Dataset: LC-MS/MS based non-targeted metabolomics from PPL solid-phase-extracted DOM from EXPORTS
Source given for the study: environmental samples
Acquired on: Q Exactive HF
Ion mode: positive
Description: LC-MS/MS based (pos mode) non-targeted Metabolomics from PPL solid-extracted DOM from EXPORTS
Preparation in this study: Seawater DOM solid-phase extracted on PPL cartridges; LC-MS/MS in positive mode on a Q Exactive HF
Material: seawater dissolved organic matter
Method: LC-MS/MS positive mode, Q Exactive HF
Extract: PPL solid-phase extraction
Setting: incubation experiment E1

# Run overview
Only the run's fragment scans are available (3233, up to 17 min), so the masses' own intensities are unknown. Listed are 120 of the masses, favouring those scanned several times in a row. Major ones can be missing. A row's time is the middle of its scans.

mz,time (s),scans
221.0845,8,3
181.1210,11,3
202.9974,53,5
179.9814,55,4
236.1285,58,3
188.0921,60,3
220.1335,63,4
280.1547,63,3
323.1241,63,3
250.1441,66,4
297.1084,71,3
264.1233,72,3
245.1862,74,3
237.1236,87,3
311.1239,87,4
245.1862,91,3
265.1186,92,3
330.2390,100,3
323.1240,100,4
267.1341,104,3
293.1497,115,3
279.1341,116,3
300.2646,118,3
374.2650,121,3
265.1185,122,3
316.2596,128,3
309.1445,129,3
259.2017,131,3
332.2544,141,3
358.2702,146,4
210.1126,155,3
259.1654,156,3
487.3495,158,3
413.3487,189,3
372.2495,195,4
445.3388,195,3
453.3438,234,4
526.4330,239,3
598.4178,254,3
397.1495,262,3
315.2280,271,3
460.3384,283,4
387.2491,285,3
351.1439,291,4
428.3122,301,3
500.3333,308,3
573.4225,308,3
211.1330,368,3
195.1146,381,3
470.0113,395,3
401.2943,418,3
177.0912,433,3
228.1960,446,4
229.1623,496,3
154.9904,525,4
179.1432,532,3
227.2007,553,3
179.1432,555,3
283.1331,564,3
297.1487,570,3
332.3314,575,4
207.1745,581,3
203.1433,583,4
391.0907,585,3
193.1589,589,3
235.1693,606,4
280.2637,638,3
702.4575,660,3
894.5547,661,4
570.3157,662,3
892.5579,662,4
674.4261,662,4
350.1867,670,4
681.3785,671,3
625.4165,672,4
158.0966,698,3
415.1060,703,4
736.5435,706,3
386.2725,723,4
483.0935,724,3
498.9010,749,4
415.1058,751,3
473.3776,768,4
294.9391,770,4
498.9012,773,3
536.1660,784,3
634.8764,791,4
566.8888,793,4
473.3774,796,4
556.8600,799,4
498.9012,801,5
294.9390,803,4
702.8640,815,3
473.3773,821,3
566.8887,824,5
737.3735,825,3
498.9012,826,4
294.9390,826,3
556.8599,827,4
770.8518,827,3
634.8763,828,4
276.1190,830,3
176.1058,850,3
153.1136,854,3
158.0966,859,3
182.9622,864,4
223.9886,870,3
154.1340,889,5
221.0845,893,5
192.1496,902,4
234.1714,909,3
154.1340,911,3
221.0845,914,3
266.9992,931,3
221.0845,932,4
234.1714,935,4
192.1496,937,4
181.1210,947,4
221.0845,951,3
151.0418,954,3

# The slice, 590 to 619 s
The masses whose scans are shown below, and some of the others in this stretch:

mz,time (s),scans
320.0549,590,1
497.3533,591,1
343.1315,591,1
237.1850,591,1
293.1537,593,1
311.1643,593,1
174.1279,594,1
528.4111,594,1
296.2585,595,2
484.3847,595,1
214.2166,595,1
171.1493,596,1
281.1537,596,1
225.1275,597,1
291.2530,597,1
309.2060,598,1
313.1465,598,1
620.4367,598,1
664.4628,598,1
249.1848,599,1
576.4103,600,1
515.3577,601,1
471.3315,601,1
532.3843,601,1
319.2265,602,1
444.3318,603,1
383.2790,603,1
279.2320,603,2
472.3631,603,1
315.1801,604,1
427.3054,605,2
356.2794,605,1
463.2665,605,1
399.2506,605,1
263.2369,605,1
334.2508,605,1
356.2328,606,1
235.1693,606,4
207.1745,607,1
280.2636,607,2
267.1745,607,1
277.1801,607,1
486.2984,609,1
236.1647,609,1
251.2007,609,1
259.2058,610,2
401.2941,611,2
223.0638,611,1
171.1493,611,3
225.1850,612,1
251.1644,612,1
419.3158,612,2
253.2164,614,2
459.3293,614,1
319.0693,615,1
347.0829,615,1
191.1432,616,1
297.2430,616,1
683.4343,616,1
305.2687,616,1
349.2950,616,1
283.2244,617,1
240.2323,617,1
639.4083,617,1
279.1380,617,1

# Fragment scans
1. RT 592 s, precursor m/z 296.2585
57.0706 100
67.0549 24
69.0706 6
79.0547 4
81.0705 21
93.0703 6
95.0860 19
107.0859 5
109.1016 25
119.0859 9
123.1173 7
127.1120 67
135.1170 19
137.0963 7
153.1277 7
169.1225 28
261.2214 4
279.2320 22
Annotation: Composition C18H34NO2+; not identified further. (p = 0.99).
Assigned peaks:
279.2320 = C18H31O2+ loss of NH3
261.2214 = C18H29O+ loss of H2O + NH3
169.1225 = C10H17O2+
153.1277 = C10H17O+
137.0963 = C9H13O+
135.1170 = C10H15+
127.1120 = C8H15O+
123.1173 = C9H15+
119.0859 = C9H11+
109.1016 = C8H13+
107.0859 = C8H11+
95.0860 = C7H11+
93.0703 = C7H9+
81.0705 = C6H9+
79.0547 = C6H7+
69.0706 = C5H9+
67.0549 = C5H7+
57.0706 = C4H9+

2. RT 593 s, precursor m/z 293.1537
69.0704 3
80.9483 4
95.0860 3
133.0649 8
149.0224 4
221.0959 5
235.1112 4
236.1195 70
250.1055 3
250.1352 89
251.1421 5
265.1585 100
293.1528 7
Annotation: Composition C20H21O2+; not identified further. (p = 0.99).
Assigned peaks:
293.1528 = precursor
250.1352 = C18H18O+•
236.1195 = C17H16O+•
221.0959 = C16H13O+ loss of C4H8O
133.0649 = C9H9O+

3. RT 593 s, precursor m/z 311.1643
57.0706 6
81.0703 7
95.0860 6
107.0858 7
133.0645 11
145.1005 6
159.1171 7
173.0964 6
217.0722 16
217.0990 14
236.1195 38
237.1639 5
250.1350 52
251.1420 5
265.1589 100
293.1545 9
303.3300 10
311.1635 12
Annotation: Composition C20H23O3+; not identified further. (p = 0.98).
Assigned peaks:
311.1635 = precursor
293.1545 = C20H21O2+ loss of H2O
265.1589 = C19H21O+ loss of CH2O2
237.1639 = C18H21+ loss of C2H2O3
236.1195 = C17H16O+•
173.0964 = C12H13O+
159.1171 = C12H15+
133.0645 = C9H9O+
107.0858 = C8H11+
95.0860 = C7H11+
81.0703 = C6H9+
57.0706 = C4H9+

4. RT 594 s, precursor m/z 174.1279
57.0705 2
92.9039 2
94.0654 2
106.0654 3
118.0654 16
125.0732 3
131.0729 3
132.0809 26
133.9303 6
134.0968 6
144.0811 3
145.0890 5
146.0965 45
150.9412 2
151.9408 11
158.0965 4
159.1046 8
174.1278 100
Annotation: Composition C12H16N+; not identified further. (p = 1.00).
Assigned peaks:
174.1278 = precursor
159.1046 = C11H13N+•
158.0965 = C11H12N+ loss of CH4
146.0965 = C10H12N+ loss of C2H4
145.0890 = C10H11N+•
144.0811 = C10H10N+ loss of C2H6
134.0968 = C9H12N+ loss of C3H4
132.0809 = C9H10N+ loss of C3H6
118.0654 = C8H8N+ loss of C4H8
106.0654 = C7H8N+ loss of C5H8
57.0705 = C4H9+

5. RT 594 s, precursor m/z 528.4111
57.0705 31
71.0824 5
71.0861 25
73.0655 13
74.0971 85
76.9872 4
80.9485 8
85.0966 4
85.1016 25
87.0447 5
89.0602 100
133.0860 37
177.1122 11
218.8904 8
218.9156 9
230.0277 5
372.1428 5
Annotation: Composition C26H58NO9+; not identified further. (p = 0.96). Class: Organooxygen compounds.
Assigned peaks:
177.1122 = C8H17O4+
133.0860 = C6H13O3+
89.0602 = C4H9O2+
87.0447 = C4H7O2+
85.1016 = C6H13+
73.0655 = C4H9O+
71.0861 = C5H11+
57.0705 = C4H9+

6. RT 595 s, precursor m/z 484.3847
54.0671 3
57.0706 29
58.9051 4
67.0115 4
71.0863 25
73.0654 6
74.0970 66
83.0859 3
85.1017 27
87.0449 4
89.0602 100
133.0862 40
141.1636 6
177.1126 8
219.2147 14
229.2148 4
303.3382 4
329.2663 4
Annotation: Composition C24H54NO8+; not identified further. (p = 0.92). Class: Organooxygen compounds.
Assigned peaks:
177.1126 = C8H17O4+
141.1636 = C10H21+
133.0862 = C6H13O3+
89.0602 = C4H9O2+
85.1017 = C6H13+
73.0654 = C4H9O+
71.0863 = C5H11+
57.0706 = C4H9+

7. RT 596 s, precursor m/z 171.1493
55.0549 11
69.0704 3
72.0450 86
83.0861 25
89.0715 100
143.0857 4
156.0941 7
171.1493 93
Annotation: Ion C9H19N2O+, likely [M+H]+ of C9H18N2O; structure open. (p = 0.90).
Structure candidates for C9H18N2O [M+H]+, most likely first:
3-Cyclohexyl-1,1-dimethylurea, CN(C)C(=O)NC1CCCCC1 (14%)
not listed (86%)
Assigned peaks:
171.1493 = precursor
89.0715 = C3H9N2O+ loss of C6H10
83.0861 = C6H11+ loss of C3H8N2O
72.0450 = C3H6NO+ loss of C6H13N
55.0549 = C4H7+

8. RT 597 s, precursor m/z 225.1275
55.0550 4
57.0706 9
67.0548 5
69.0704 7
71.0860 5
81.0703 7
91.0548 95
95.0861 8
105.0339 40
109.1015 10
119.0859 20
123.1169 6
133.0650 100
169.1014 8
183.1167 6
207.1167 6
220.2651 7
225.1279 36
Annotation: Composition C16H17O+; not identified further. (p = 1.00).
Assigned peaks:
225.1279 = precursor
207.1167 = C16H15+ loss of H2O
183.1167 = C14H15+ loss of C2H2O
169.1014 = C13H13+ loss of C3H4O
133.0650 = C9H9O+ loss of C7H8
119.0859 = C9H11+
109.1015 = C8H13+
105.0339 = C7H5O+
95.0861 = C7H11+
91.0548 = C7H7+
81.0703 = C6H9+
71.0860 = C5H11+
69.0704 = C5H9+
67.0548 = C5H7+
57.0706 = C4H9+

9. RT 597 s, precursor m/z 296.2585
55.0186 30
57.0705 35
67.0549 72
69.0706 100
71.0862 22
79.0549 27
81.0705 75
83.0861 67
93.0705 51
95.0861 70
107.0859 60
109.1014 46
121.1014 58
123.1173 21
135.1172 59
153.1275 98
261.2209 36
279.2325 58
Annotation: Composition C18H34NO2+; not identified further. (p = 0.99).
Assigned peaks:
279.2325 = C18H31O2+ loss of NH3
153.1275 = C10H17O+
135.1172 = C10H15+
123.1173 = C9H15+
121.1014 = C9H13+
109.1014 = C8H13+
107.0859 = C8H11+
95.0861 = C7H11+
93.0705 = C7H9+
83.0861 = C6H11+
81.0705 = C6H9+
79.0549 = C6H7+
71.0862 = C5H11+
69.0706 = C5H9+
67.0549 = C5H7+
57.0705 = C4H9+
55.0186 = C3H3O+

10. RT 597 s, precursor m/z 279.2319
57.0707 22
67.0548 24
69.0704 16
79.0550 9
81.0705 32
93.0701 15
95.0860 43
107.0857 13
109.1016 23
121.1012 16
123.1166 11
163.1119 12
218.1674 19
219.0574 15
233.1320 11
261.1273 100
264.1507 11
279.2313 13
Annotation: Composition C18H31O2+; not identified further. (p = 1.00). Class: Fatty Acyls.
Assigned peaks:
279.2313 = precursor
218.1674 = C15H22O+•
163.1119 = C11H15O+
123.1166 = C9H15+
121.1012 = C9H13+
109.1016 = C8H13+
107.0857 = C8H11+
95.0860 = C7H11+
93.0701 = C7H9+
81.0705 = C6H9+
79.0550 = C6H7+
69.0704 = C5H9+
67.0548 = C5H7+
57.0707 = C4H9+

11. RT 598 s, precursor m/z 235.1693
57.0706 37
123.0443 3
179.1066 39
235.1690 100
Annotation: Likely 3,5-Ditert-butyl-4-hydroxybenzaldehyde, CC(C)(C)c1cc(C=O)cc(C(C)(C)C)c1O (C15H22O2, [M+H]+). (p = 0.88).
Structure candidates for C15H22O2 [M+H]+, most likely first:
3,5-Ditert-butyl-4-hydroxybenzaldehyde, CC(C)(C)c1cc(C=O)cc(C(C)(C)C)c1O (88%)
3,5-Di-tert-butylsalicylaldehyde, CC(C)(C)c1cc(C=O)c(O)c(C(C)(C)C)c1 (6%)
not listed (6%)
Assigned peaks:
235.1690 = precursor
179.1066 = C11H15O2+ (*c1cc(C=O)cc(C(C)(C)C)c1O)
123.0443 = C7H7O2+
57.0706 = C4H9+ (*C(C)(C)C)

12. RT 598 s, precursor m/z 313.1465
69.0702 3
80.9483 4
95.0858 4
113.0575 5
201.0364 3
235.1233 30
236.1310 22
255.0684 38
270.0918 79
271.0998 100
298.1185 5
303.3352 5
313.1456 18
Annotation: Best ion formula, uncertain: C19H22ClN2+. (p = 0.61).
Assigned peaks:
313.1456 = precursor
271.0998 = C16H16ClN2+ loss of C3H6
255.0684 = C15H12ClN2+ loss of C4H10
236.1310 = C16H16N2+•
235.1233 = C16H15N2+ loss of C3H7Cl

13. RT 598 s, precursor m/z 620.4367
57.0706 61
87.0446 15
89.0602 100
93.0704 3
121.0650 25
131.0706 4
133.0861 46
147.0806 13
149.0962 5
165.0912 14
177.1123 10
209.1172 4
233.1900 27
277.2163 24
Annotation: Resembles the [M+NH4]+ spectrum of Nonoxynol-9 (CCCCCCCCCc1ccc(OCCOCCOCCOCCOCCOCCOCCOCCOCCO)cc1, m/z 634.4525); the precursor differs by -CH2. (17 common, 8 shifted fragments) That gives C32H58O10 ([M+NH4]+). Likely change: one CH2 fewer (demethylated form or lower homolog). The scaffold is a hypothesis.
Assigned peaks:
277.2163 = C18H29O2+
233.1900 = C16H25O+
209.1172 = C12H17O3+
177.1123 = C8H17O4+
165.0912 = C10H13O2+
149.0962 = C10H13O+
147.0806 = C10H11O+
133.0861 = C6H13O3+
131.0706 = C6H11O3+
121.0650 = C8H9O+
93.0704 = C7H9+
89.0602 = C4H9O2+
87.0446 = C4H7O2+
57.0706 = C4H9+

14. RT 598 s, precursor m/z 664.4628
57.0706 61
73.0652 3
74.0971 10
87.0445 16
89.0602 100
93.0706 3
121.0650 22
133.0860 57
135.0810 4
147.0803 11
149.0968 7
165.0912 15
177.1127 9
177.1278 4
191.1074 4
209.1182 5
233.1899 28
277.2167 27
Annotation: Composition C34H66NO11+; not identified further. (p = 1.00).
Assigned peaks:
277.2167 = C18H29O2+
233.1899 = C16H25O+
209.1182 = C12H17O3+
191.1074 = C12H15O2+
177.1127 = C8H17O4+
165.0912 = C10H13O2+
149.0968 = C10H13O+
147.0803 = C10H11O+
133.0860 = C6H13O3+
121.0650 = C8H9O+
89.0602 = C4H9O2+
87.0445 = C4H7O2+
57.0706 = C4H9+

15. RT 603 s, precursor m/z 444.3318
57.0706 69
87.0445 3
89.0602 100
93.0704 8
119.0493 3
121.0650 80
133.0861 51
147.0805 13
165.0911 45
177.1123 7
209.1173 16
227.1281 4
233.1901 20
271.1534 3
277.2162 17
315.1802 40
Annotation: Likely CC(C)(C)CC(C)(C)c1ccc(OCCOCCOCCOCCOCCO)cc1 (C24H42O6, [M+NH4]+). (p = 0.77). Class: Benzene and substituted derivatives.
Structure candidates for C24H42O6 [M+NH4]+, most likely first:
CC(C)(C)CC(C)(C)c1ccc(OCCOCCOCCOCCOCCO)cc1 (77%)
not listed (23%)
Assigned peaks:
233.1901 = C16H25O+ (*CCOc1ccc(C(C)(C)CC(C)(C)C)cc1)
209.1173 = C12H17O3+
165.0911 = C10H13O2+
147.0805 = C10H11O+
121.0650 = C8H9O+
93.0704 = C7H9+
57.0706 = C4H9+ (*C(C)(C)C)

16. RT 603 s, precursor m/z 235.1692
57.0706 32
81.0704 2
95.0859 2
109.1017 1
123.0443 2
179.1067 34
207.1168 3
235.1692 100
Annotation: [M+H]+ of C15H22O2; a weak lead is 3,5-Ditert-butyl-4-hydroxybenzaldehyde, CC(C)(C)c1cc(C=O)cc(C(C)(C)C)c1O or something close to it. (p = 0.57).
Structure candidates for C15H22O2 [M+H]+, most likely first:
3,5-Ditert-butyl-4-hydroxybenzaldehyde, CC(C)(C)c1cc(C=O)cc(C(C)(C)C)c1O (43%)
3,5-Di-tert-butylsalicylaldehyde, CC(C)(C)c1cc(C=O)c(O)c(C(C)(C)C)c1 (6%)
not listed (51%)
Assigned peaks:
235.1692 = precursor
179.1067 = C11H15O2+ loss of C4H8
123.0443 = C7H7O2+
95.0859 = C7H11+
81.0704 = C6H9+
57.0706 = C4H9+

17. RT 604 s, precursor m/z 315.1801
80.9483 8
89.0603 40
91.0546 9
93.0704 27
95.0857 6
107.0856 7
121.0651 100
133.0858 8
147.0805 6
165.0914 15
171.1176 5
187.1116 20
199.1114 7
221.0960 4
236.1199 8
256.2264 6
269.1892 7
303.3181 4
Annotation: Composition C16H27O6+; not identified further. (p = 1.00). Class: Phenol ethers. May be an in-source fragment.
Assigned peaks:
187.1116 = C13H15O+
171.1176 = C13H15+
165.0914 = C10H13O2+
147.0805 = C10H11O+
133.0858 = C6H13O3+
121.0651 = C8H9O+
107.0856 = C8H11+
95.0857 = C7H11+
93.0704 = C7H9+
91.0546 = C7H7+
89.0603 = C4H9O2+

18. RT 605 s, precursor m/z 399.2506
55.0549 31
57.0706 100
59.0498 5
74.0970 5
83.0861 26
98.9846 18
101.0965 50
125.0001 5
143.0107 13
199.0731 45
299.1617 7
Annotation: [M+H]+ of Tri(butoxyethyl)phosphate (C18H39O7P); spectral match. CCCCOCCOP(=O)(OCCOCCCC)OCCOCCCC. Class: Organic acids and derivatives > Organic phosphoric acids and derivatives.
Assigned peaks:
199.0731 = C6H16O5P+
143.0107 = C2H8O5P+
125.0001 = C2H6O4P+
101.0965 = C6H13O+
98.9846 = H4O4P+
83.0861 = C6H11+
59.0498 = C3H7O+
57.0706 = C4H9+
55.0549 = C4H7+

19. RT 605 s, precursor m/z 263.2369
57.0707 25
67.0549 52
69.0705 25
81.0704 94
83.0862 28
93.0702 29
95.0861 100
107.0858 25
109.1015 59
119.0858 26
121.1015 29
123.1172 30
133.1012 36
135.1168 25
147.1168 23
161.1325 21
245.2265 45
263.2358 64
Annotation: Composition C18H31O+; not identified further. (p = 1.00). Class: Fatty Acyls.
Assigned peaks:
263.2358 = precursor
245.2265 = C18H29+ loss of H2O
161.1325 = C12H17+
147.1168 = C11H15+
135.1168 = C10H15+
133.1012 = C10H13+
123.1172 = C9H15+
121.1015 = C9H13+
119.0858 = C9H11+
109.1015 = C8H13+
107.0858 = C8H11+
95.0861 = C7H11+
93.0702 = C7H9+
83.0862 = C6H11+
81.0704 = C6H9+
69.0705 = C5H9+
67.0549 = C5H7+
57.0707 = C4H9+

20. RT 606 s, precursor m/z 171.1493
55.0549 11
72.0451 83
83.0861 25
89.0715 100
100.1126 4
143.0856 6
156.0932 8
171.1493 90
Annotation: Ion C9H19N2O+, likely [M+H]+ of C9H18N2O; structure open. (p = 0.89).
Structure candidates for C9H18N2O [M+H]+, most likely first:
3-Cyclohexyl-1,1-dimethylurea, CN(C)C(=O)NC1CCCCC1 (14%)
not listed (86%)
Assigned peaks:
171.1493 = precursor
100.1126 = C6H14N+ loss of C3H5NO
89.0715 = C3H9N2O+ loss of C6H10
83.0861 = C6H11+ loss of C3H8N2O
72.0451 = C3H6NO+ loss of C6H13N
55.0549 = C4H7+

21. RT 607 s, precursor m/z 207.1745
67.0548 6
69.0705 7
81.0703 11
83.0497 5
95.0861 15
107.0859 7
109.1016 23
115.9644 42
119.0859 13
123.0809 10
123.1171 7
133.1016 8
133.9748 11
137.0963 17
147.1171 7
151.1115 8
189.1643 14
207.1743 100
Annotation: Ion C14H23O+, likely [M+H]+ of C14H22O; structure open. (p = 0.75).
Assigned peaks:
207.1743 = precursor
189.1643 = C14H21+ loss of H2O
151.1115 = C10H15O+ loss of C4H8
147.1171 = C11H15+ loss of C3H8O
137.0963 = C9H13O+ loss of C5H10
133.1016 = C10H13+ loss of C4H10O
123.1171 = C9H15+ loss of C5H8O
123.0809 = C8H11O+ loss of C6H12
119.0859 = C9H11+ loss of C5H12O
109.1016 = C8H13+ loss of C6H10O
107.0859 = C8H11+
95.0861 = C7H11+
83.0497 = C5H7O+
81.0703 = C6H9+
69.0705 = C5H9+
67.0548 = C5H7+

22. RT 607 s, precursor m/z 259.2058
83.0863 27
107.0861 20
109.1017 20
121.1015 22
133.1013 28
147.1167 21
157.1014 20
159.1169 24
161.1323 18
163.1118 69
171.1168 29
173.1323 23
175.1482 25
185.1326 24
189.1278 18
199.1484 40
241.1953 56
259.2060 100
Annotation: Composition C18H27O+; not identified further. (p = 1.00).
Assigned peaks:
259.2060 = precursor
241.1953 = C18H25+ loss of H2O
199.1484 = C15H19+ loss of C3H8O
189.1278 = C13H17O+ loss of C5H10
185.1326 = C14H17+ loss of C4H10O
175.1482 = C13H19+ loss of C5H8O
173.1323 = C13H17+ loss of C5H10O
171.1168 = C13H15+ loss of C5H12O
163.1118 = C11H15O+ loss of C7H12
161.1323 = C12H17+ loss of C6H10O
159.1169 = C12H15+
157.1014 = C12H13+
147.1167 = C11H15+
133.1013 = C10H13+
121.1015 = C9H13+
109.1017 = C8H13+
107.0861 = C8H11+
83.0863 = C6H11+

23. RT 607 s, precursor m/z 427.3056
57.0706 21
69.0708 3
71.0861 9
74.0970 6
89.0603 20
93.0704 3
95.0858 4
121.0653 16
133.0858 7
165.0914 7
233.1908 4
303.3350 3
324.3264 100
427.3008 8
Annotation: Elutes with scan 15, and together they fit one molecule, C24H42O6, as [M+NH4]+ there and [M+H]+ here. The ion is then C24H43O6+.

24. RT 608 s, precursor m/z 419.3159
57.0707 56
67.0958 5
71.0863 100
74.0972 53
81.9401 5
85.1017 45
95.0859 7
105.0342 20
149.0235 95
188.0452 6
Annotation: Ion C26H43O4+, likely [M+H]+ of C26H42O4; structure open. (p = 0.95). Class: Benzene and substituted derivatives.
Assigned peaks:
149.0235 = C8H5O3+
105.0342 = C7H5O+
95.0859 = C7H11+
85.1017 = C6H13+
71.0863 = C5H11+
57.0707 = C4H9+

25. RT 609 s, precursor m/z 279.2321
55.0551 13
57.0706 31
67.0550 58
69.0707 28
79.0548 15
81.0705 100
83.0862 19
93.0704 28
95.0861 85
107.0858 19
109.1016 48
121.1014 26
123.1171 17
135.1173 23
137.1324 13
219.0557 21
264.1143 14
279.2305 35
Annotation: Composition C18H31O2+; not identified further. (p = 1.00). Class: Fatty Acyls.
Assigned peaks:
279.2305 = precursor
137.1324 = C10H17+
135.1173 = C10H15+
123.1171 = C9H15+
121.1014 = C9H13+
109.1016 = C8H13+
107.0858 = C8H11+
95.0861 = C7H11+
93.0704 = C7H9+
83.0862 = C6H11+
81.0705 = C6H9+
79.0548 = C6H7+
69.0707 = C5H9+
67.0550 = C5H7+
57.0706 = C4H9+
55.0551 = C4H7+

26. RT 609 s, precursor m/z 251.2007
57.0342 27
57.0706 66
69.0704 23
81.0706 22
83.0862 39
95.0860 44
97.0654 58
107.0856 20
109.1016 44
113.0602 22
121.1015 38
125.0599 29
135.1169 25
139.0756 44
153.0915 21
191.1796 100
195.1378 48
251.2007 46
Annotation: C16H26O2, [M+H]+: Sclareolide or an isomer (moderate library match). CC1(C)CCCC2(C)C1CCC1(C)OC(=O)CC12.
Assigned peaks:
251.2007 = precursor
195.1378 = C12H19O2+ loss of C4H8
191.1796 = C14H23+ loss of C2H4O2
153.0915 = C9H13O2+ loss of C7H14
139.0756 = C8H11O2+
135.1169 = C10H15+
121.1015 = C9H13+
109.1016 = C8H13+
107.0856 = C8H11+
97.0654 = C6H9O+
95.0860 = C7H11+
83.0862 = C6H11+
81.0706 = C6H9+
69.0704 = C5H9+
57.0706 = C4H9+

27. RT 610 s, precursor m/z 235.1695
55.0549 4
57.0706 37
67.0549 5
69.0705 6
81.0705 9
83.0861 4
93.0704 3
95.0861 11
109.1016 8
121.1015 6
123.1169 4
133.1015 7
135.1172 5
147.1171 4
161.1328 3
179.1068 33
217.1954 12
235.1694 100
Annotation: Ion C15H23O2+, likely [M+H]+ of C15H22O2; structure open. (p = 0.98).
Structure candidates for C15H22O2 [M+H]+, most likely first:
3,5-Ditert-butyl-4-hydroxybenzaldehyde, CC(C)(C)c1cc(C=O)cc(C(C)(C)C)c1O (11%)
3,5-Di-tert-butylsalicylaldehyde, CC(C)(C)c1cc(C=O)c(O)c(C(C)(C)C)c1 (11%)
3,5-Di-tert-butylbenzoic acid, CC(C)(C)c1cc(C(=O)O)cc(C(C)(C)C)c1 (4%)
not listed (74%)
Assigned peaks:
235.1694 = precursor
179.1068 = C11H15O2+ loss of C4H8
161.1328 = C12H17+ loss of C3H6O2
147.1171 = C11H15+ loss of C4H8O2
135.1172 = C10H15+
133.1015 = C10H13+
123.1169 = C9H15+
121.1015 = C9H13+
109.1016 = C8H13+
95.0861 = C7H11+
93.0704 = C7H9+
83.0861 = C6H11+
81.0705 = C6H9+
69.0705 = C5H9+
67.0549 = C5H7+
57.0706 = C4H9+
55.0549 = C4H7+

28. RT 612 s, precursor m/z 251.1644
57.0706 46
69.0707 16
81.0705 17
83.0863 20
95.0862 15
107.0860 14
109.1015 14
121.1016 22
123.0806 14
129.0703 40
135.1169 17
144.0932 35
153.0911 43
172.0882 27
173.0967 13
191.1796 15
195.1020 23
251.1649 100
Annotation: Composition C15H23O3+; not identified further. (p = 0.99).
Assigned peaks:
251.1649 = precursor
195.1020 = C11H15O3+ loss of C4H8
173.0967 = C12H13O+
172.0882 = C12H12O+•
153.0911 = C9H13O2+ loss of C6H10O
144.0932 = C11H12+•
135.1169 = C10H15+
129.0703 = C10H9+
123.0806 = C8H11O+
121.1016 = C9H13+
109.1015 = C8H13+
107.0860 = C8H11+
95.0862 = C7H11+
83.0863 = C6H11+
81.0705 = C6H9+
69.0707 = C5H9+
57.0706 = C4H9+

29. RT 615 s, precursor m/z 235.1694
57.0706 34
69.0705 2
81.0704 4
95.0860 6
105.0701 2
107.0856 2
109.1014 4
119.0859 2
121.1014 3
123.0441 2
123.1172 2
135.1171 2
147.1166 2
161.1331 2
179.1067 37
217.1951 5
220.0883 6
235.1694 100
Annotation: Composition C15H23O2+; not identified further. A better scan would help confirm this. (p = 0.98).
Assigned peaks:
235.1694 = precursor
179.1067 = C11H15O2+ loss of C4H8
161.1331 = C12H17+ loss of C3H6O2
147.1166 = C11H15+ loss of C4H8O2
135.1171 = C10H15+
123.1172 = C9H15+
123.0441 = C7H7O2+
121.1014 = C9H13+
119.0859 = C9H11+
109.1014 = C8H13+
107.0856 = C8H11+
105.0701 = C8H9+
95.0860 = C7H11+
81.0704 = C6H9+
69.0705 = C5H9+
57.0706 = C4H9+

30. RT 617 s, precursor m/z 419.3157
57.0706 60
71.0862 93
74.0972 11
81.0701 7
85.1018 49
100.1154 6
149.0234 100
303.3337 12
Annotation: Ion C26H43O4+, likely [M+H]+ of C26H42O4; structure open. (p = 0.97). Class: Benzene and substituted derivatives.
Assigned peaks:
149.0234 = C8H5O3+
85.1018 = C6H13+
81.0701 = C6H9+
71.0862 = C5H11+
57.0706 = C4H9+

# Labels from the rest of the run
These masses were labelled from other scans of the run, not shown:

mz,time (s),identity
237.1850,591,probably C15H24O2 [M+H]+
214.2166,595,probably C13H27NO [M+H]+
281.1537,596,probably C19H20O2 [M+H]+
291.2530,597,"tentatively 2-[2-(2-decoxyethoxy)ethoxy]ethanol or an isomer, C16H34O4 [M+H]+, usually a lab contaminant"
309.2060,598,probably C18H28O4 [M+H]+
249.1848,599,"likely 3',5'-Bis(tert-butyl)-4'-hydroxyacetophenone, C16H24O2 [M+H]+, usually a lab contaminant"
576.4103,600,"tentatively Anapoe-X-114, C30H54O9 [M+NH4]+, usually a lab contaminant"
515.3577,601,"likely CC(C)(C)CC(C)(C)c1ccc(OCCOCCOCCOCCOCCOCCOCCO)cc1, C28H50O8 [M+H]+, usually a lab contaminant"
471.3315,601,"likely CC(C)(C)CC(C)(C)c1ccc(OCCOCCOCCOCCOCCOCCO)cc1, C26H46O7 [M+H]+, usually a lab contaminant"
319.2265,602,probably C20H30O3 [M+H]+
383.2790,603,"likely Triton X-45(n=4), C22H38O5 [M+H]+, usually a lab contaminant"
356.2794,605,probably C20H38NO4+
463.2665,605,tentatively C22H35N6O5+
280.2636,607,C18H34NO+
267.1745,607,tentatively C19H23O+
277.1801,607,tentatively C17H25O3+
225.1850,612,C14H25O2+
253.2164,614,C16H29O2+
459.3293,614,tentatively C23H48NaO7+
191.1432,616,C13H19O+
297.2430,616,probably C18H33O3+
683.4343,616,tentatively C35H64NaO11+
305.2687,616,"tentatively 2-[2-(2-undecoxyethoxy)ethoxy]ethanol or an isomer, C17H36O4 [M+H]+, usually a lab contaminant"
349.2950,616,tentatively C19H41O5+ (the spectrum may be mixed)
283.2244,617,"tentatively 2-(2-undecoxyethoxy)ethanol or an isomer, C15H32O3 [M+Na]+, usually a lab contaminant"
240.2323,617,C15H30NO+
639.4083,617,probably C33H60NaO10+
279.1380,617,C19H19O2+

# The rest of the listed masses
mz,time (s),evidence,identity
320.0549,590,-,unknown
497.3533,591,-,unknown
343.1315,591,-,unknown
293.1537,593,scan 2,C20H21O2+
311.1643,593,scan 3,C20H23O3+
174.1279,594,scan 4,C12H16N+
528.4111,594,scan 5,C26H58NO9+
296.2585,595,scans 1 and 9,C18H34NO2+
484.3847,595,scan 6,C24H54NO8+
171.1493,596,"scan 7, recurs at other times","probably C9H18N2O [M+H]+ (perhaps background, or a peak's tail)"
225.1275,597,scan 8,C16H17O+
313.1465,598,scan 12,tentatively C19H22ClN2+
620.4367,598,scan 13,"probably C32H58O10 [M+NH4]+, in a PEG-type series, so probably a contaminant"
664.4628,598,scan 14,"C34H66NO11+, in a PEG-type series, so probably a contaminant"
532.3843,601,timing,"probably [M+NH4]+ of the molecule that gives 515.3577 (C28H50O8), usually a lab contaminant"
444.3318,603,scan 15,"likely CC(C)(C)CC(C)(C)c1ccc(OCCOCCOCCOCCOCCO)cc1, C24H42O6 [M+NH4]+, usually a lab contaminant"
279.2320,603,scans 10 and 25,C18H31O2+
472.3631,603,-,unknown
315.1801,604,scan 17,C16H27O6+
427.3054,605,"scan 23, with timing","probably [M+H]+ of the molecule that gives 444.3318 (likely CC(C)(C)CC(C)(C)c1ccc(OCCOCCOCCOCCOCCO)cc1), usually a lab contaminant"
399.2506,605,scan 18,"putatively Tri(butoxyethyl)phosphate, C18H39O7P [M+H]+, usually a lab contaminant"
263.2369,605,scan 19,C18H31O+
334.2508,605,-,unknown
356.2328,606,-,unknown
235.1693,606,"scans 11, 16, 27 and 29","likely 3,5-Ditert-butyl-4-hydroxybenzaldehyde, C15H22O2 [M+H]+, usually a lab contaminant"
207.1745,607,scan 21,probably C14H22O [M+H]+
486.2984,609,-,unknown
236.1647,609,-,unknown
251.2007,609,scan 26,"tentatively Sclareolide or an isomer, C16H26O2 [M+H]+"
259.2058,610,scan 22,C18H27O+
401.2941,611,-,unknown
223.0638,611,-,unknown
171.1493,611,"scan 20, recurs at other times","probably C9H18N2O [M+H]+ (perhaps background, or a peak's tail)"
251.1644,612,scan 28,C15H23O3+
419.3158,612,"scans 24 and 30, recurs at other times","probably C26H42O4 [M+H]+ (perhaps background, or a peak's tail)"
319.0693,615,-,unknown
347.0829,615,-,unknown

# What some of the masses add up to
- At 601 s, 2 masses probably come from one molecule, likely CC(C)(C)CC(C)(C)c1ccc(OCCOCCOCCOCCOCCOCCOCCO)cc1 (C28H50O8), usually a lab contaminant: 515.3577 [M+H]+ and 532.3843 [M+NH4]+.
- At 603 s, 2 masses probably come from one molecule, likely CC(C)(C)CC(C)(C)c1ccc(OCCOCCOCCOCCOCCO)cc1 (C24H42O6), usually a lab contaminant: 444.3318 [M+NH4]+ and 427.3054 [M+H]+.